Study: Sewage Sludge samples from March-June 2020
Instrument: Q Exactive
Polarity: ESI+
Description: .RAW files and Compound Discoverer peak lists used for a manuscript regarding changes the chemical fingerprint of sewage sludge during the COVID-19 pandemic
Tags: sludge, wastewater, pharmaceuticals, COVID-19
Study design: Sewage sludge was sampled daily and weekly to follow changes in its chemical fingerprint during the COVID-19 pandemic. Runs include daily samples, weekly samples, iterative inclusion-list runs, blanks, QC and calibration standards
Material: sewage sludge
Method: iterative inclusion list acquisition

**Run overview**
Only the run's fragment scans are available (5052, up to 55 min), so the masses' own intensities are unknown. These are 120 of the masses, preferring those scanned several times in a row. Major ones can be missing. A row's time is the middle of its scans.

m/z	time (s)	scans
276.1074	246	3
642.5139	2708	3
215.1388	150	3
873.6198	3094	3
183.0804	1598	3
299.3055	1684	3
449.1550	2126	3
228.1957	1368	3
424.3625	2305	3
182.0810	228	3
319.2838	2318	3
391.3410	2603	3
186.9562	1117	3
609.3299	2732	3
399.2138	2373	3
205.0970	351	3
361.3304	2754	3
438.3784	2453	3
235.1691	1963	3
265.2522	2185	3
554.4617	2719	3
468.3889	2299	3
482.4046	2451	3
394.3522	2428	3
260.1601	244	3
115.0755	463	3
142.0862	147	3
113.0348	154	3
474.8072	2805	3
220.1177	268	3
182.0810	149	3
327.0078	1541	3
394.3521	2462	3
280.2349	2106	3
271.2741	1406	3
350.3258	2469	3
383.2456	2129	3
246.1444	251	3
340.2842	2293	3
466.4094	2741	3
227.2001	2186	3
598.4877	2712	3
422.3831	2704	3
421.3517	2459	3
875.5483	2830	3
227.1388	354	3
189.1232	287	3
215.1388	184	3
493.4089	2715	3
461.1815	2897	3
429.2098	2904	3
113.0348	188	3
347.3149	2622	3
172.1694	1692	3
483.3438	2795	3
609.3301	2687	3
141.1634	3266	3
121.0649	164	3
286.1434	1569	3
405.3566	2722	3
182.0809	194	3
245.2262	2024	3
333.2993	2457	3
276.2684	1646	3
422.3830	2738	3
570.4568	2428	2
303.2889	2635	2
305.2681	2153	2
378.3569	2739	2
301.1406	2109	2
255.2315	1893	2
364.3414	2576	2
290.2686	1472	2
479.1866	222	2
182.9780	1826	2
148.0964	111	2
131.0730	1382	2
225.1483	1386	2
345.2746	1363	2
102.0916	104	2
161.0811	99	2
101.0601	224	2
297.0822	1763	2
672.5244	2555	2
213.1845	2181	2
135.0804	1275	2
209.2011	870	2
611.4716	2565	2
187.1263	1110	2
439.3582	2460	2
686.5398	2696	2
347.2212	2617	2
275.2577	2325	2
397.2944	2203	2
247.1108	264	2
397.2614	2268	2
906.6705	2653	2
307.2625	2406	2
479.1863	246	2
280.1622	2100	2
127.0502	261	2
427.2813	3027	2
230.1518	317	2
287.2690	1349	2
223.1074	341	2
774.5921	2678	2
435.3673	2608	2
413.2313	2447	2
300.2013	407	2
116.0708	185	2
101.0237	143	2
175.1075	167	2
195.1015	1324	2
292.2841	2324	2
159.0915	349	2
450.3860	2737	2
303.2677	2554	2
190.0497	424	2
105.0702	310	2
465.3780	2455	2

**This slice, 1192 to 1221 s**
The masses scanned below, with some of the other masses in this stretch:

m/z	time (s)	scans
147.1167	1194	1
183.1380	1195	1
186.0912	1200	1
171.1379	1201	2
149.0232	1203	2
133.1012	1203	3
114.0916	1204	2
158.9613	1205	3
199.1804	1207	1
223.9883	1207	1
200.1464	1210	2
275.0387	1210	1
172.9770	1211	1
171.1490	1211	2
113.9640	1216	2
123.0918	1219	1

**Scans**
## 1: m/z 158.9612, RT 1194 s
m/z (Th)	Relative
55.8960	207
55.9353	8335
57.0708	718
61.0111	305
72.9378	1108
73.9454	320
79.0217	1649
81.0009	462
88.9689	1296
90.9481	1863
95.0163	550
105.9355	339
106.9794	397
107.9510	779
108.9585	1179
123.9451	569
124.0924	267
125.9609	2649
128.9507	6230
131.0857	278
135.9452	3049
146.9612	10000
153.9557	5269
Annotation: Likely inorganic or metal-containing ion.

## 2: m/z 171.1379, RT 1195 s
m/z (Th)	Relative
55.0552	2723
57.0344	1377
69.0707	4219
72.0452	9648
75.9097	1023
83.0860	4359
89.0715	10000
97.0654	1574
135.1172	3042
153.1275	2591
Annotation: C10H19O2+; most likely C10H18O2 as [M+H]+. No structure assigned.

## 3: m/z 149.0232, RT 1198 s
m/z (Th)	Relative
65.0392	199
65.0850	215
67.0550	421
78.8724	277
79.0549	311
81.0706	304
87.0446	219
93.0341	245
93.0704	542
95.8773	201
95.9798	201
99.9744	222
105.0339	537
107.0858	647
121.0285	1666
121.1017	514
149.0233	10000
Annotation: Composition C8H5O3+; not identified further.

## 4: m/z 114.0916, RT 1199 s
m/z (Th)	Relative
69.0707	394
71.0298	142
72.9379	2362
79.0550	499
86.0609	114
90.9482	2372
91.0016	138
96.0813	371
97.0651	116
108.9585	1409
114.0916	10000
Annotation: Ion formula probably C6H12NO+.

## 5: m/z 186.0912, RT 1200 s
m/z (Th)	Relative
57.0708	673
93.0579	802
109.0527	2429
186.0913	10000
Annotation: [M+H]+ of C12H11NO; a weak lead is 4-Hydroxydiphenylamine, Oc1ccc(Nc2ccccc2)cc1 or something close to it.
Chance of each structure: 4-Hydroxydiphenylamine, Oc1ccc(Nc2ccccc2)cc1 as [M+H]+ (44%) | 3-hydroxydiphenylamine, Oc1cccc(Nc2ccccc2)c1 as [M+H]+ (25%) | 4-methyl-1-phenoxypyridin-1-ium, Cc1cc[n+](Oc2ccccc2)cc1 as [M]+ (5%) | something else (26%)
Peak formulas, by exact mass: m/z 186.0913 precursor | m/z 109.0527 C6H7NO+• | m/z 93.0579 C6H7N+•

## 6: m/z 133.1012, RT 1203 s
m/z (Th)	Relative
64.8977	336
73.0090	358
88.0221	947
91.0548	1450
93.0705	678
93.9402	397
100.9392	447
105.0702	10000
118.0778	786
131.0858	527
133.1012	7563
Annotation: Composition C10H13+; not identified further.
Peak formulas, by exact mass: m/z 133.1012 precursor | m/z 105.0702 C8H9+ (loss of C2H4) | m/z 93.0705 C7H9+ (loss of C3H4) | m/z 91.0548 C7H7+ (loss of C3H6)

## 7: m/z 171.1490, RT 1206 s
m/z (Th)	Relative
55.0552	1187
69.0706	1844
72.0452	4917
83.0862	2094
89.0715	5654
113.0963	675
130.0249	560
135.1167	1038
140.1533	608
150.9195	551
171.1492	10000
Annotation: C9H19N2O+; most likely C9H18N2O as [M+H]+. No structure assigned.
Chance of each structure for C9H18N2O [M+H]+: 3-Cyclohexyl-1,1-dimethylurea, CN(C)C(=O)NC1CCCCC1 (49%) | something else (51%)
Peak formulas, by exact mass: m/z 171.1492 precursor | m/z 113.0963 C7H13O+ (loss of C2H6N2) | m/z 89.0715 C3H9N2O+ (loss of C6H10) | m/z 83.0862 C6H11+ (loss of C3H8N2O) | m/z 72.0452 C3H6NO+ (loss of C6H13N) | m/z 69.0706 C5H9+ (loss of C4H10N2O) | m/z 55.0552 C4H7+ (loss of C5H12N2O)

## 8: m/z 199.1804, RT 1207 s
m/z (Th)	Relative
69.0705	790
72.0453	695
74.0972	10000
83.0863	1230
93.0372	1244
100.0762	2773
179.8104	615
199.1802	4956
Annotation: C11H23N2O+; most likely C11H22N2O as [M+H]+. No structure assigned.
Chance of each structure for C11H22N2O [M+H]+: 3-cyclohexyl-1,1-diethylurea, CCN(CC)C(=O)NC1CCCCC1 (20%) | something else (80%)
Peak formulas, by exact mass: m/z 199.1802 precursor | m/z 100.0762 C5H10NO+ (loss of C6H13N) | m/z 83.0863 C6H11+ (loss of C5H12N2O) | m/z 74.0972 C4H12N+ (loss of C7H11NO) | m/z 72.0453 C3H6NO+ (loss of C8H17N) | m/z 69.0705 C5H9+ (loss of C6H14N2O)

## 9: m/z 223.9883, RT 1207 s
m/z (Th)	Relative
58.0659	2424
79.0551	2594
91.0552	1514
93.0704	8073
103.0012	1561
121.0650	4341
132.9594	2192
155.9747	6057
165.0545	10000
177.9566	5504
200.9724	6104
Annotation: Likely inorganic or metal-containing ion. This scan alone may not settle the call.

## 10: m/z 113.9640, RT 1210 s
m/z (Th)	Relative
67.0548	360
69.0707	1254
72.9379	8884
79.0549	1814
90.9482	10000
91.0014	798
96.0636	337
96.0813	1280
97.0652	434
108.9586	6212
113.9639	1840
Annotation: Reads as iron adduct ion (FeC2H4NO+).

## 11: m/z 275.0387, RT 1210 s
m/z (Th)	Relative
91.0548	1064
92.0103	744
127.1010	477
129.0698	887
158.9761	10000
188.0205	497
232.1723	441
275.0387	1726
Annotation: Composition C16H13Cl2+; not identified further.
Chance of each structure for C16H14Cl2O [M+H-H2O]+: 4-(3,4-dichlorophenyl)-1,2,3,4-tetrahydronaphthalen-1-ol, OC1CCC(c2ccc(Cl)c(Cl)c2)c2ccccc21 (16%) | something else (84%)
Peak formulas, by exact mass: m/z 275.0387 precursor | m/z 158.9761 C7H5Cl2+ (loss of C9H8) | m/z 129.0698 C10H9+ (loss of C6H4Cl2) | m/z 91.0548 C7H7+ (loss of C9H6Cl2)

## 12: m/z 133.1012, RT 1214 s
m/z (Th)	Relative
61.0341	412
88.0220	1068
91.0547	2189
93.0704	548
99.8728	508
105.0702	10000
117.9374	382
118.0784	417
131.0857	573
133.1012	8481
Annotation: Composition C10H13+; not identified further.
Peak formulas, by exact mass: m/z 133.1012 precursor | m/z 105.0702 C8H9+ (loss of C2H4) | m/z 93.0704 C7H9+ (loss of C3H4) | m/z 91.0547 C7H7+ (loss of C3H6)

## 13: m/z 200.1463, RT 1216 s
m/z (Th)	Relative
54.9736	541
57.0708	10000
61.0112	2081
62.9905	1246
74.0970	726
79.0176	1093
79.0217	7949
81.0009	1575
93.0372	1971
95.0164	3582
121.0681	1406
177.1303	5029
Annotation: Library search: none. No formula scored well. Low-mass fragments fit 74.0970 C4H12N+.

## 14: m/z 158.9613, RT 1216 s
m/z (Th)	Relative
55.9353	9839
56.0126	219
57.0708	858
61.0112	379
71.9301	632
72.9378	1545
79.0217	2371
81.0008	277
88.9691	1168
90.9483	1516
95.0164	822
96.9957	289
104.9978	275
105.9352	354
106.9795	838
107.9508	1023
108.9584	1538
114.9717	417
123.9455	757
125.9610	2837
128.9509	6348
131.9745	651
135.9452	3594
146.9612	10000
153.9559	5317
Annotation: Likely salt cluster ion.

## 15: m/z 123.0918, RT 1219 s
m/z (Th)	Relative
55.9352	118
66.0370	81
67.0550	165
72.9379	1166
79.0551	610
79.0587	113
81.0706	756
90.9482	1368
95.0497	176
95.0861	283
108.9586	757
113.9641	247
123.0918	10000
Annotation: Ion formula probably C7H11N2+. This spectrum alone may not be enough to confirm it.

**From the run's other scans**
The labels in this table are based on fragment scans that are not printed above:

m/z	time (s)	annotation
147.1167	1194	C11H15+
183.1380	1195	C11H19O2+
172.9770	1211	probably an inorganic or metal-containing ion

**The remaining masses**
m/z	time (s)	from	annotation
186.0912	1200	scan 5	tentatively 4-Hydroxydiphenylamine or an isomer, C12H11NO [M+H]+, usually a lab contaminant
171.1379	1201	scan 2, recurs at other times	probably C10H18O2 [M+H]+ (perhaps background, or a peak's tail)
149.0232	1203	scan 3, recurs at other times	probably C8H5O3+ (perhaps background, or a peak's tail)
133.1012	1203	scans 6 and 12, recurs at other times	C10H13+ (perhaps background, or a peak's tail)
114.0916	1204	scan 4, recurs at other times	tentatively C6H12NO+ (perhaps background, or a peak's tail)
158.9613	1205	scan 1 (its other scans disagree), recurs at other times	probably an inorganic or metal-containing ion (perhaps background, or a peak's tail)
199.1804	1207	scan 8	probably C11H22N2O [M+H]+
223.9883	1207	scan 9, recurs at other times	probably an inorganic or metal-containing ion (perhaps background, or a peak's tail)
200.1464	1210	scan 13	unknown
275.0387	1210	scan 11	C16H13Cl2+
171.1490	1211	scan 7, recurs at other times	probably C9H18N2O [M+H]+ (perhaps background, or a peak's tail)
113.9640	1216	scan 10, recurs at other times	probably an iron adduct ion (perhaps background, or a peak's tail)
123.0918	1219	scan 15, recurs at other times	tentatively C7H11N2+ (perhaps background, or a peak's tail)